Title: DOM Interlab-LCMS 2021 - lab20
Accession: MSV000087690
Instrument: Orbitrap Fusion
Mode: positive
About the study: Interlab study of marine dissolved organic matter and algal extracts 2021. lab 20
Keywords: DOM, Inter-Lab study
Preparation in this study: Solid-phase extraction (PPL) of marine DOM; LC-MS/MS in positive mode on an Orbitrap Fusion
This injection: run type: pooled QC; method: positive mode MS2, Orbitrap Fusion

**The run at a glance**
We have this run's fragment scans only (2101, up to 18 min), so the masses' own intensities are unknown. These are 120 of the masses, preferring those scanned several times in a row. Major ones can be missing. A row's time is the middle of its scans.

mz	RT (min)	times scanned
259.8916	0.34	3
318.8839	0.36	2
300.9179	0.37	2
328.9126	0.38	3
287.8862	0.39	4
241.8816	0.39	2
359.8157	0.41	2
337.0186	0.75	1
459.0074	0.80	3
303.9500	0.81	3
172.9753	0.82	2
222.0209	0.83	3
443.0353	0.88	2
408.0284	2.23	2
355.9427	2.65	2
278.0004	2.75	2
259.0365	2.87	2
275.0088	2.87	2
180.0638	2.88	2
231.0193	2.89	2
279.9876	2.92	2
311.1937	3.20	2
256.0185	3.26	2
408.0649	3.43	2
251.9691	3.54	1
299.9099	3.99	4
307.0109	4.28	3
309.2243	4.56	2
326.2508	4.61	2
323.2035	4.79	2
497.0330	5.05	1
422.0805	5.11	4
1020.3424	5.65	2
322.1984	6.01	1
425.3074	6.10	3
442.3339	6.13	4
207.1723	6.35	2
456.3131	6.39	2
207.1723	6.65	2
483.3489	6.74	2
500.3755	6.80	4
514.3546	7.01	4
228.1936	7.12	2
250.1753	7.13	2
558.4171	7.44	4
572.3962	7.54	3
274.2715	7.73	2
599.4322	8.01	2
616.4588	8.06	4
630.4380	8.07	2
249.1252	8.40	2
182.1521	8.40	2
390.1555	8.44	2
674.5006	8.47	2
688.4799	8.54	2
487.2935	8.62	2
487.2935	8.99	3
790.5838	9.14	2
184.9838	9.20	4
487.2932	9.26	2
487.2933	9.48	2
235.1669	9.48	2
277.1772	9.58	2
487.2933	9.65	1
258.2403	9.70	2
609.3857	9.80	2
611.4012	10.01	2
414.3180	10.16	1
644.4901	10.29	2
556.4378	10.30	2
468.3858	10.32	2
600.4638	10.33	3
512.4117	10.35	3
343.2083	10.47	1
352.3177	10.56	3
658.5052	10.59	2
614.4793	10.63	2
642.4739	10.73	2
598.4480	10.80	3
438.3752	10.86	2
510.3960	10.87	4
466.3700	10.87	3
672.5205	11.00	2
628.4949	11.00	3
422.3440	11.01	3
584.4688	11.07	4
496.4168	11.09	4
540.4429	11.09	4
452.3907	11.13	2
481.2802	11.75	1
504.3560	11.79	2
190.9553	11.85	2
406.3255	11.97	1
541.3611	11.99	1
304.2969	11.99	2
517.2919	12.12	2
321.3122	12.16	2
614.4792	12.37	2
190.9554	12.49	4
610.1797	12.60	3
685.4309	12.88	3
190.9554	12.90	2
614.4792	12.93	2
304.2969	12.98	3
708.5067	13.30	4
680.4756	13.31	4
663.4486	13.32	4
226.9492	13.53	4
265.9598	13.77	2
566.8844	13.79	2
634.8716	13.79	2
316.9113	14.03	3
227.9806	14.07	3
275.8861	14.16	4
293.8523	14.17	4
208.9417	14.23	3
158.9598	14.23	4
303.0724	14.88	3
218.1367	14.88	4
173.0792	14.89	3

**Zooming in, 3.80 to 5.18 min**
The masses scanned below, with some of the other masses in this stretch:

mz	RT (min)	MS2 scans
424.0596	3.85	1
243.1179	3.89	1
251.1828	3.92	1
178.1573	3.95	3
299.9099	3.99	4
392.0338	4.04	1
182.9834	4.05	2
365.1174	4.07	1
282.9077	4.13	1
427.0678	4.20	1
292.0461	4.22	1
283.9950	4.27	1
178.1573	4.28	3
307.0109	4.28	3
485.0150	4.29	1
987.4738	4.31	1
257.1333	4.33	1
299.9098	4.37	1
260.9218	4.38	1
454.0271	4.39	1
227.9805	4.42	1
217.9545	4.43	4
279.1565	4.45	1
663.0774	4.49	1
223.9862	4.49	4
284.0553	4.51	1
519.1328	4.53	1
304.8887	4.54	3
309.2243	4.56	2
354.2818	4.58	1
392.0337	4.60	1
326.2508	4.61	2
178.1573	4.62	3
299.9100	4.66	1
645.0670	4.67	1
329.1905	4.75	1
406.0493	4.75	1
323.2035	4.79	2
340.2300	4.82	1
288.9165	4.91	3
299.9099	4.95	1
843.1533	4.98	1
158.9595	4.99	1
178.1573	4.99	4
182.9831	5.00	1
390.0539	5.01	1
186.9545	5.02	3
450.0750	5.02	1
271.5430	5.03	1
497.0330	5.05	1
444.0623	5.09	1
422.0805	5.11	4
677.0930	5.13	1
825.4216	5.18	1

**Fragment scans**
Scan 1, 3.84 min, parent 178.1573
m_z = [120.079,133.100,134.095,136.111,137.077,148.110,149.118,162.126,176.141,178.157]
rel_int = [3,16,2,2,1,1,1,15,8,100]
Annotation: Likely formula C12H19N ([M+H]+, ion C12H20N+). Estimated probability 0.98. Class: Benzene and substituted derivatives.
Chance of each structure for C12H19N [M+H]+: 0.31 2,6-Diisopropylaniline, CC(C)c1cccc(C(C)C)c1N | 0.69 none of these
Fragment ions: 178.157: C12H20N+ precursor | 162.126: C11H16N+ loss of CH4 | 148.110: C10H14N+ loss of C2H6 | 136.111: C9H14N+ loss of C3H6 | 134.095: C9H12N+ loss of C3H8 | 133.100: C10H13+ loss of C2H7N | 120.079: C8H10N+ loss of C4H10

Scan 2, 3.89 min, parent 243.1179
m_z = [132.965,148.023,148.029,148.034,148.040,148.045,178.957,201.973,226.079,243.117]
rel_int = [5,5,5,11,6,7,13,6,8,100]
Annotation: No confident match or formula.

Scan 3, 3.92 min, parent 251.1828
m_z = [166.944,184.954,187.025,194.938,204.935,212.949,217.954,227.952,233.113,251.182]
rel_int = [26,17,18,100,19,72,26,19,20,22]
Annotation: No confident match or formula.

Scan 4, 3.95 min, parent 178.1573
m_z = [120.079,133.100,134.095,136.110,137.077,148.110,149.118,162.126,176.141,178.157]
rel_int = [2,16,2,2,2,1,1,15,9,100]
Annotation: Likely formula C12H19N ([M+H]+, ion C12H20N+). Estimated probability 0.98. Class: Benzene and substituted derivatives.
Chance of each structure for C12H19N [M+H]+: 0.31 2,6-Diisopropylaniline, CC(C)c1cccc(C(C)C)c1N | 0.69 none of these
Fragment ions: 178.157: C12H20N+ precursor | 162.126: C11H16N+ loss of CH4 | 148.110: C10H14N+ loss of C2H6 | 136.110: C9H14N+ loss of C3H6 | 134.095: C9H12N+ loss of C3H8 | 133.100: C10H13+ loss of C2H7N | 120.079: C8H10N+ loss of C4H10

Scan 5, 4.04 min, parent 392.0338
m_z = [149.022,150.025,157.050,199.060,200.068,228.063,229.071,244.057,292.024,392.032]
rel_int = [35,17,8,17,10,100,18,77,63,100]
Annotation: Likely formula C16H13N3O5S2 ([M+H]+, ion C16H14N3O5S2+). Estimated probability 0.93. Class: Benzene and substituted derivatives.
Fragment ions: 392.032: C16H14N3O5S2+ precursor | 292.024: C13H10NO5S+ loss of C3H4N2S | 244.057: C13H10NO4+ loss of C3H4N2OS2 | 229.071: C13H11NO3+• | 228.063: C13H10NO3+ loss of C3H4N2O2S2 | 149.022: C8H5O3+

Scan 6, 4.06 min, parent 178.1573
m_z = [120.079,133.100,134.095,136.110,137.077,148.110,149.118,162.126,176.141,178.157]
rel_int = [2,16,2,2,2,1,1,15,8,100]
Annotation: Likely formula C12H19N ([M+H]+, ion C12H20N+). Estimated probability 0.98. Class: Benzene and substituted derivatives.
Chance of each structure for C12H19N [M+H]+: 0.31 2,6-Diisopropylaniline, CC(C)c1cccc(C(C)C)c1N | 0.69 none of these
Fragment ions: 178.157: C12H20N+ precursor | 162.126: C11H16N+ loss of CH4 | 148.110: C10H14N+ loss of C2H6 | 136.110: C9H14N+ loss of C3H6 | 134.095: C9H12N+ loss of C3H8 | 133.100: C10H13+ loss of C2H7N | 120.079: C8H10N+ loss of C4H10

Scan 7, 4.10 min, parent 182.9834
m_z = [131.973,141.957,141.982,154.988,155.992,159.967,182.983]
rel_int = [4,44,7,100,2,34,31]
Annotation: Likely inorganic or metal-containing ion. Estimated probability 0.80.

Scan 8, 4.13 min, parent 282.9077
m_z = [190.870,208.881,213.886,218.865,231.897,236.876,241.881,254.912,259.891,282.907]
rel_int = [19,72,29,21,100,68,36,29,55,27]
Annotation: Likely inorganic or metal-containing ion. Estimated probability 0.80.

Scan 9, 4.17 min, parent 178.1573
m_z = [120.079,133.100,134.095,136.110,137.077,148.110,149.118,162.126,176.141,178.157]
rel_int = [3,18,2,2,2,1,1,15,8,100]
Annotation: Likely formula C12H19N ([M+H]+, ion C12H20N+). Estimated probability 0.98. Class: Benzene and substituted derivatives.
Chance of each structure for C12H19N [M+H]+: 0.31 2,6-Diisopropylaniline, CC(C)c1cccc(C(C)C)c1N | 0.69 none of these
Fragment ions: 178.157: C12H20N+ precursor | 162.126: C11H16N+ loss of CH4 | 148.110: C10H14N+ loss of C2H6 | 136.110: C9H14N+ loss of C3H6 | 134.095: C9H12N+ loss of C3H8 | 133.100: C10H13+ loss of C2H7N | 120.079: C8H10N+ loss of C4H10

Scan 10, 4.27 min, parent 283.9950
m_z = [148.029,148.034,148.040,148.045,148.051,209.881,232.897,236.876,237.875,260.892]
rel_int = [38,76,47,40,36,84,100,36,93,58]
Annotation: Likely inorganic or metal-containing ion. Estimated probability 0.65.

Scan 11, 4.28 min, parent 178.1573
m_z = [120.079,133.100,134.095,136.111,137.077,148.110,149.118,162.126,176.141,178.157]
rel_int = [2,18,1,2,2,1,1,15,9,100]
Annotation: Likely formula C12H19N ([M+H]+, ion C12H20N+). Estimated probability 0.98. Class: Benzene and substituted derivatives.
Chance of each structure for C12H19N [M+H]+: 0.31 2,6-Diisopropylaniline, CC(C)c1cccc(C(C)C)c1N | 0.69 none of these
Fragment ions: 178.157: C12H20N+ precursor | 162.126: C11H16N+ loss of CH4 | 148.110: C10H14N+ loss of C2H6 | 136.111: C9H14N+ loss of C3H6 | 134.095: C9H12N+ loss of C3H8 | 133.100: C10H13+ loss of C2H7N | 120.079: C8H10N+ loss of C4H10

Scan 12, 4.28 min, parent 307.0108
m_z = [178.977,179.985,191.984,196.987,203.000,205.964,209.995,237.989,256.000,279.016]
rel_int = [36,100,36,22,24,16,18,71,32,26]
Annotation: Reads as iron adduct ion (FeC12H13NO5+). Estimated probability 0.91.

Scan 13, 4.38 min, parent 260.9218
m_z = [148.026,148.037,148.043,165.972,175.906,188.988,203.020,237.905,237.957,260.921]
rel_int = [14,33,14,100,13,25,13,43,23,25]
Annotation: Likely inorganic or metal-containing ion. Estimated probability 0.80.

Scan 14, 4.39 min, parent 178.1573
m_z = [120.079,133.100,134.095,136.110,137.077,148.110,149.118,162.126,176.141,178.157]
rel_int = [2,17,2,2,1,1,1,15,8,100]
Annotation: Likely formula C12H19N ([M+H]+, ion C12H20N+). Estimated probability 0.98. Class: Benzene and substituted derivatives.
Chance of each structure for C12H19N [M+H]+: 0.31 2,6-Diisopropylaniline, CC(C)c1cccc(C(C)C)c1N | 0.69 none of these
Fragment ions: 178.157: C12H20N+ precursor | 162.126: C11H16N+ loss of CH4 | 148.110: C10H14N+ loss of C2H6 | 136.110: C9H14N+ loss of C3H6 | 134.095: C9H12N+ loss of C3H8 | 133.100: C10H13+ loss of C2H7N | 120.079: C8H10N+ loss of C4H10

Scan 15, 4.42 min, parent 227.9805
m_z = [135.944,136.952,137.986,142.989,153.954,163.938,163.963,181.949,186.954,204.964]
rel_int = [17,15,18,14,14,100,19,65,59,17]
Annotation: Likely inorganic or metal-containing ion. Estimated probability 0.80.

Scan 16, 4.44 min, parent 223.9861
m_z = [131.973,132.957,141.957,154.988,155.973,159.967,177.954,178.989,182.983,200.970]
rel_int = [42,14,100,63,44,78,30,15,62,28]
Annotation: Likely inorganic or metal-containing ion. Estimated probability 0.80.

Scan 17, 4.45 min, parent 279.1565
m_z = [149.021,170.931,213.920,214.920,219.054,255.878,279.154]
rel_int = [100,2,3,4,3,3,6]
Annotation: Tentatively Dibutyl phthalate, CCCCOC(=O)c1ccccc1C(=O)OCCCC or a related isomer (C16H22O4, [M+H]+). Estimated probability 0.60. Class: Benzene and substituted derivatives.
Chance of each structure for C16H22O4 [M+H]+: 0.13 Dibutyl phthalate, CCCCOC(=O)c1ccccc1C(=O)OCCCC | 0.06 Octyl hydrogen phthalate, CCCCCCCCOC(=O)c1ccccc1C(=O)O | 0.05 Diisobutyl phthalate, CC(C)COC(=O)c1ccccc1C(=O)OCC(C)C | 0.04 2-O-pentan-2-yl 1-O-propyl benzene-1,2-dicarboxylate, CCCOC(=O)c1ccccc1C(=O)OC(C)CCC | 0.72 none of these
Fragment ions: 279.154: C16H23O4+ precursor | 149.021: C8H5O3+ loss of C8H18O

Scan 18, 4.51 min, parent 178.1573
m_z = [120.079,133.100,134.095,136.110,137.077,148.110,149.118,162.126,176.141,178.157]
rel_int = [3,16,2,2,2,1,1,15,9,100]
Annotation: Likely formula C12H19N ([M+H]+, ion C12H20N+). Estimated probability 0.98. Class: Benzene and substituted derivatives.
Chance of each structure for C12H19N [M+H]+: 0.31 2,6-Diisopropylaniline, CC(C)c1cccc(C(C)C)c1N | 0.69 none of these
Fragment ions: 178.157: C12H20N+ precursor | 162.126: C11H16N+ loss of CH4 | 148.110: C10H14N+ loss of C2H6 | 136.110: C9H14N+ loss of C3H6 | 134.095: C9H12N+ loss of C3H8 | 133.100: C10H13+ loss of C2H7N | 120.079: C8H10N+ loss of C4H10

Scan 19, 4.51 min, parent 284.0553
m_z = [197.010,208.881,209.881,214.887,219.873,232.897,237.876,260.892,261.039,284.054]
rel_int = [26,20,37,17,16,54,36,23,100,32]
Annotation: Likely inorganic or metal-containing ion. Estimated probability 0.65.

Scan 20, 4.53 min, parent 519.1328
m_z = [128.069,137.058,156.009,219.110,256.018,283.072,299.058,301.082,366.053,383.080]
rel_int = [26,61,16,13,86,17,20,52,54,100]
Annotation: Unassigned.

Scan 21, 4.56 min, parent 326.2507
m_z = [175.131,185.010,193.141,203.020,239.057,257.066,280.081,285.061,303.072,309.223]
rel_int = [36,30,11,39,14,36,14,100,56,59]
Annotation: Ion formula C15H36NO6+; adduct and structure open. This scan alone may not settle the call. Some main peaks are unassigned, so the spectrum may be mixed.

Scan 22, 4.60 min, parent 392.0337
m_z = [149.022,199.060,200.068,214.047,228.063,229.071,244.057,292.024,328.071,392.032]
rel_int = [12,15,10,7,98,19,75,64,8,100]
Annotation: Likely formula C16H13N3O5S2 ([M+H]+, ion C16H14N3O5S2+). Estimated probability 0.94. Class: Benzene and substituted derivatives.
Fragment ions: 392.032: C16H14N3O5S2+ precursor | 328.071: C16H14N3O3S+ loss of O2S | 292.024: C13H10NO5S+ loss of C3H4N2S | 244.057: C13H10NO4+ loss of C3H4N2OS2 | 229.071: C13H11NO3+• | 228.063: C13H10NO3+ loss of C3H4N2O2S2 | 149.022: C8H5O3+

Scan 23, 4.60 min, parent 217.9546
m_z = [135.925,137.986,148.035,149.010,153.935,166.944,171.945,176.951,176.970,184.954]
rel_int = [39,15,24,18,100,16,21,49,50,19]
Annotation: Likely inorganic or metal-containing ion. Estimated probability 0.80.

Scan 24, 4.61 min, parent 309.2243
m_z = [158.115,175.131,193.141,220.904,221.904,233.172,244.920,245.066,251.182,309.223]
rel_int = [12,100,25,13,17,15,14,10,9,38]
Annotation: Likely formula C15H32O6 ([M+H]+, ion C15H33O6+). Estimated probability 0.85. Class: Organooxygen compounds. This scan alone may not settle the call.
Chance of each structure for C15H32O6 [M+H]+: 0.15 PPG (5), CC(O)COC(C)COC(C)COC(C)COC(C)CO | 0.13 OCCCOCCCOCCCOCCCOCCCO | 0.05 CC(O)COCC(C)OC(C)COCC(C)OC(C)CO | 0.67 none of these
Fragment ions: 309.223: C15H33O6+ precursor | 251.182: C12H27O5+ loss of C3H6O | 233.172: C12H25O4+ loss of C3H8O2 | 193.141: C9H21O4+ loss of C6H12O2 | 175.131: C9H19O3+ loss of C6H14O3

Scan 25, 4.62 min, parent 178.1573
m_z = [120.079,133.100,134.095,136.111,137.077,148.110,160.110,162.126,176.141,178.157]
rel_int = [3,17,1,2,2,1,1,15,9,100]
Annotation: Likely formula C12H19N ([M+H]+, ion C12H20N+). Estimated probability 0.98. Class: Benzene and substituted derivatives.
Chance of each structure for C12H19N [M+H]+: 0.31 2,6-Diisopropylaniline, CC(C)c1cccc(C(C)C)c1N | 0.69 none of these
Fragment ions: 178.157: C12H20N+ precursor | 162.126: C11H16N+ loss of CH4 | 148.110: C10H14N+ loss of C2H6 | 136.111: C9H14N+ loss of C3H6 | 134.095: C9H12N+ loss of C3H8 | 133.100: C10H13+ loss of C2H7N | 120.079: C8H10N+ loss of C4H10

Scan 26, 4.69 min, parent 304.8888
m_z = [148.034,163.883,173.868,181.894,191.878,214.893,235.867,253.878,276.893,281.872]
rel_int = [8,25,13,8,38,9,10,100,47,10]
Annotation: Likely inorganic or metal-containing ion. Estimated probability 0.80.

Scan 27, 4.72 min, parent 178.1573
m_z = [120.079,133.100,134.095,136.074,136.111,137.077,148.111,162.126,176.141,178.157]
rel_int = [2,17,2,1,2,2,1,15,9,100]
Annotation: Likely formula C12H19N ([M+H]+, ion C12H20N+). Estimated probability 0.98. Class: Benzene and substituted derivatives.
Chance of each structure for C12H19N [M+H]+: 0.31 2,6-Diisopropylaniline, CC(C)c1cccc(C(C)C)c1N | 0.69 none of these
Fragment ions: 178.157: C12H20N+ precursor | 162.126: C11H16N+ loss of CH4 | 148.111: C10H14N+ loss of C2H6 | 136.111: C9H14N+ loss of C3H6 | 134.095: C9H12N+ loss of C3H8 | 133.100: C10H13+ loss of C2H7N | 120.079: C8H10N+ loss of C4H10

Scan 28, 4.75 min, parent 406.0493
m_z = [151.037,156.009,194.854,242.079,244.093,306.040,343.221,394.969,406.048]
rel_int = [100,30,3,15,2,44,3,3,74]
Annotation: Likely formula C17H15N3O5S2 ([M+H]+, ion C17H16N3O5S2+). Estimated probability 0.99. Class: Benzene and substituted derivatives.
Fragment ions: 406.048: C17H16N3O5S2+ precursor | 306.040: C14H12NO5S+ loss of C3H4N2S | 242.079: C14H12NO3+ loss of C3H4N2O2S2 | 156.009: C6H6NO2S+ | 151.037: C8H7O3+

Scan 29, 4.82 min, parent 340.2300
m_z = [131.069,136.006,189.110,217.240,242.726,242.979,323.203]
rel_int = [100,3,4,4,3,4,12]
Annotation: Likely formula C15H30O7 ([M+NH4]+, ion C15H34NO7+). Estimated probability 0.96.
Chance of each structure for C15H30O7 [M+NH4]+: 0.16 CC(O)COC(C)COC(C)COC(C)COC(C)C(=O)O (in silico) | 0.84 none of these
Fragment ions: 323.203: C15H31O7+ loss of NH3 | 131.069: C6H11O3+

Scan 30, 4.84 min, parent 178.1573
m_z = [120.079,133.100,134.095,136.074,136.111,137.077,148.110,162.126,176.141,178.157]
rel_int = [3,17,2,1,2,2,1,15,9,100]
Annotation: Likely formula C12H19N ([M+H]+, ion C12H20N+). Estimated probability 0.98. Class: Benzene and substituted derivatives.
Chance of each structure for C12H19N [M+H]+: 0.31 2,6-Diisopropylaniline, CC(C)c1cccc(C(C)C)c1N | 0.69 none of these
Fragment ions: 178.157: C12H20N+ precursor | 162.126: C11H16N+ loss of CH4 | 148.110: C10H14N+ loss of C2H6 | 136.111: C9H14N+ loss of C3H6 | 134.095: C9H12N+ loss of C3H8 | 133.100: C10H13+ loss of C2H7N | 120.079: C8H10N+ loss of C4H10

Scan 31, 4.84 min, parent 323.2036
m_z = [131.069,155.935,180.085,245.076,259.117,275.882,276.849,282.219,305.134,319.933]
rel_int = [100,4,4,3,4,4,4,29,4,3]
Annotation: Elutes with scan 29, and the two masses fit one molecule, C15H30O7, as [M+NH4]+ there and [M+H]+ here. That would make the ion C15H31O7+.
Fragment ions: 131.069: C6H11O3+ loss of C9H20O4

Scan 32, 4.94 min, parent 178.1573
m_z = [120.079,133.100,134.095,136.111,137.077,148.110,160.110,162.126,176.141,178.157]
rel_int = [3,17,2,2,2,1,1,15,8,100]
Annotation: Likely formula C12H19N ([M+H]+, ion C12H20N+). Estimated probability 0.98. Class: Benzene and substituted derivatives.
Chance of each structure for C12H19N [M+H]+: 0.31 2,6-Diisopropylaniline, CC(C)c1cccc(C(C)C)c1N | 0.69 none of these
Fragment ions: 178.157: C12H20N+ precursor | 162.126: C11H16N+ loss of CH4 | 148.110: C10H14N+ loss of C2H6 | 136.111: C9H14N+ loss of C3H6 | 134.095: C9H12N+ loss of C3H8 | 133.100: C10H13+ loss of C2H7N | 120.079: C8H10N+ loss of C4H10

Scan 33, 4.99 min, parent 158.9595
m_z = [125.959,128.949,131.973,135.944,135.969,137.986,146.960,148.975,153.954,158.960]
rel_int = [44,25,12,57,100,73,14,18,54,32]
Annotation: Likely inorganic or metal-containing ion. Estimated probability 0.80.

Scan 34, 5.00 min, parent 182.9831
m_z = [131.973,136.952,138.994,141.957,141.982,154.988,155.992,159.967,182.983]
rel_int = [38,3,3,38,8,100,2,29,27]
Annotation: Likely inorganic or metal-containing ion. Estimated probability 0.80.

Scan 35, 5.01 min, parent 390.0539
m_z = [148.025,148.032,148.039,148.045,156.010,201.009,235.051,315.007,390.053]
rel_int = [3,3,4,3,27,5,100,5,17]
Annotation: Likely formula C17H15N3O4S2 ([M+H]+, ion C17H16N3O4S2+). Estimated probability 0.84. Class: Benzene and substituted derivatives.
Fragment ions: 390.053: C17H16N3O4S2+ precursor | 235.051: C11H11N2O2S+ loss of C6H5NO2S | 156.010: C6H6NO2S+

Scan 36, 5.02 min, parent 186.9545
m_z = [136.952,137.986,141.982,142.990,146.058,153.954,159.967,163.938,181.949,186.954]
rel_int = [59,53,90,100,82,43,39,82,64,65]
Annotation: Likely inorganic or metal-containing ion. Estimated probability 0.80.

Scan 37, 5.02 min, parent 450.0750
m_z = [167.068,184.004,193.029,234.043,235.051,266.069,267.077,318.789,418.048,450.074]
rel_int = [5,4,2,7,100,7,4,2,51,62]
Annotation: Candidate ion formulas, none certain: C19H20N3O6S2+ 0.36. Losses from the precursor: CH4O to 418.048.

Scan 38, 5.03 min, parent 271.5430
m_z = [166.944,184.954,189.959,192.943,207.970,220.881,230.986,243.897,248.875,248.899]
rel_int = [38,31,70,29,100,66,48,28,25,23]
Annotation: Likely inorganic or metal-containing ion. Estimated probability 0.65.

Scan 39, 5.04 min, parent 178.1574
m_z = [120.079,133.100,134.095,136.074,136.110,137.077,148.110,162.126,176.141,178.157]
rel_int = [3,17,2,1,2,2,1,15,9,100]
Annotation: Likely formula C12H19N ([M+H]+, ion C12H20N+). Estimated probability 0.98. Class: Benzene and substituted derivatives.
Chance of each structure for C12H19N [M+H]+: 0.31 2,6-Diisopropylaniline, CC(C)c1cccc(C(C)C)c1N | 0.69 none of these
Fragment ions: 178.157: C12H20N+ precursor | 162.126: C11H16N+ loss of CH4 | 148.110: C10H14N+ loss of C2H6 | 136.110: C9H14N+ loss of C3H6 | 134.095: C9H12N+ loss of C3H8 | 133.100: C10H13+ loss of C2H7N | 120.079: C8H10N+ loss of C4H10

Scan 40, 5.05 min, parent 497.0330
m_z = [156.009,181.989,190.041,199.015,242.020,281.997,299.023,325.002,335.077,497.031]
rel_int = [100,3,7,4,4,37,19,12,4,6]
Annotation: Likely formula C17H16N6O6S3 ([M+H]+, ion C17H17N6O6S3+). Estimated probability 0.95. Class: Benzene and substituted derivatives.
Fragment ions: 497.031: C17H17N6O6S3+ precursor | 299.023: C10H11N4O3S2+ loss of C7H6N2O3S | 190.041: C9H8N3S+ | 156.009: C6H6NO2S+

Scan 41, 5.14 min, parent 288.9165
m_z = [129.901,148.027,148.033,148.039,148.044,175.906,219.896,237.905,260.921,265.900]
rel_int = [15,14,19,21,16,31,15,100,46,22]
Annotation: Likely inorganic or metal-containing ion. Estimated probability 0.80.

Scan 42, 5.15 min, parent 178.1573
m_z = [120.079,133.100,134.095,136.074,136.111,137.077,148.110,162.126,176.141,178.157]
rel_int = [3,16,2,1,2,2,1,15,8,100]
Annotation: Likely formula C12H19N ([M+H]+, ion C12H20N+). Estimated probability 0.98. Class: Benzene and substituted derivatives.
Chance of each structure for C12H19N [M+H]+: 0.31 2,6-Diisopropylaniline, CC(C)c1cccc(C(C)C)c1N | 0.69 none of these
Fragment ions: 178.157: C12H20N+ precursor | 162.126: C11H16N+ loss of CH4 | 148.110: C10H14N+ loss of C2H6 | 136.111: C9H14N+ loss of C3H6 | 134.095: C9H12N+ loss of C3H8 | 133.100: C10H13+ loss of C2H7N | 120.079: C8H10N+ loss of C4H10

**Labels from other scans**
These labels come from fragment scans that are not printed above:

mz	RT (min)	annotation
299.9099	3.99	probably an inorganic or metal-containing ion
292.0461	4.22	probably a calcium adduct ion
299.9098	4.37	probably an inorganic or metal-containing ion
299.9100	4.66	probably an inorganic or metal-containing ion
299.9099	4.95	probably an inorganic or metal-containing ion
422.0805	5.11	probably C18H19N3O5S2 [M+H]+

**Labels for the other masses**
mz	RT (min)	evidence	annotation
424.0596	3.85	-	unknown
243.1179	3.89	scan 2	unknown
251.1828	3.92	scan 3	unknown
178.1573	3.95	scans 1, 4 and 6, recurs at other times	probably C12H19N [M+H]+ (perhaps background, or a peak's tail)
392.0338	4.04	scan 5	probably C16H13N3O5S2 [M+H]+
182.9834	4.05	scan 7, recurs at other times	probably an inorganic or metal-containing ion (perhaps background, or a peak's tail)
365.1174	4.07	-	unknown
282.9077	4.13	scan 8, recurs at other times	probably an inorganic or metal-containing ion (perhaps background, or a peak's tail)
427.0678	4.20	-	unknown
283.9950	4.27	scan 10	probably an inorganic or metal-containing ion
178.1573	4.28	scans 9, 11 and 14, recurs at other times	probably C12H19N [M+H]+ (perhaps background, or a peak's tail)
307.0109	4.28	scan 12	probably an iron adduct ion
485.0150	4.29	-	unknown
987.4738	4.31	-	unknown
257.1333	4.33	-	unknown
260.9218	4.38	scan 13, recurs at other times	probably an inorganic or metal-containing ion (perhaps background, or a peak's tail)
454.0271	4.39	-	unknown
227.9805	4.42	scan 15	probably an inorganic or metal-containing ion
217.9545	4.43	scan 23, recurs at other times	probably an inorganic or metal-containing ion (perhaps background, or a peak's tail)
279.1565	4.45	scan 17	tentatively Dibutyl phthalate or an isomer, C16H22O4 [M+H]+, usually a lab contaminant
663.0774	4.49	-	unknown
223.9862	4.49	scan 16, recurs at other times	probably an inorganic or metal-containing ion (perhaps background, or a peak's tail)
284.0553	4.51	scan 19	probably an inorganic or metal-containing ion
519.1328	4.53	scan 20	unknown
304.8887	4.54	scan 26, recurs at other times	probably an inorganic or metal-containing ion (perhaps background, or a peak's tail)
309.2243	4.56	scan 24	probably C15H32O6 [M+H]+
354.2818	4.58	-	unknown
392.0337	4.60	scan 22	probably C16H13N3O5S2 [M+H]+
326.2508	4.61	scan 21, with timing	probably [M+NH4]+ of the molecule that gives 309.2243 (C15H32O6)
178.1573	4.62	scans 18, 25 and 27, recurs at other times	probably C12H19N [M+H]+ (perhaps background, or a peak's tail)
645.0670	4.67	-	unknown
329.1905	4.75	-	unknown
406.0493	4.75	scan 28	probably C17H15N3O5S2 [M+H]+
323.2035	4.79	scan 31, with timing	probably [M+H]+ of the molecule that gives 340.2300 (C15H30O7)
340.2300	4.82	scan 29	probably C15H30O7 [M+NH4]+
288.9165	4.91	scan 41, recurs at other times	probably an inorganic or metal-containing ion (perhaps background, or a peak's tail)
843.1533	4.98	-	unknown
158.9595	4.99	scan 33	probably an inorganic or metal-containing ion
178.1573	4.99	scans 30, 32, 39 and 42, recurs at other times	probably C12H19N [M+H]+ (perhaps background, or a peak's tail)
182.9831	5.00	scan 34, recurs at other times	probably an inorganic or metal-containing ion (perhaps background, or a peak's tail)
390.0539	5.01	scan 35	probably C17H15N3O4S2 [M+H]+
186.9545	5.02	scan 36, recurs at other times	probably an inorganic or metal-containing ion (perhaps background, or a peak's tail)
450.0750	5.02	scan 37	unknown
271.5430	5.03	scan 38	probably an inorganic or metal-containing ion
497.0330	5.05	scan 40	probably C17H16N6O6S3 [M+H]+
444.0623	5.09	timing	probably [M+Na]+ of the molecule that gives 422.0805 (C18H19N3O5S2)
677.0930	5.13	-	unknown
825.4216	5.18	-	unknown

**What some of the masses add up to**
- At 4.56 min, 2 masses probably come from one molecule, C15H32O6: 309.2243 [M+H]+ and 326.2508 [M+NH4]+.
- At 4.82 min, 2 masses probably come from one molecule, C15H30O7: 340.2300 [M+NH4]+ and 323.2035 [M+H]+.
- At 5.11 min, 2 masses probably come from one molecule, C18H19N3O5S2: 422.0805 [M+H]+ and 444.0623 [M+Na]+.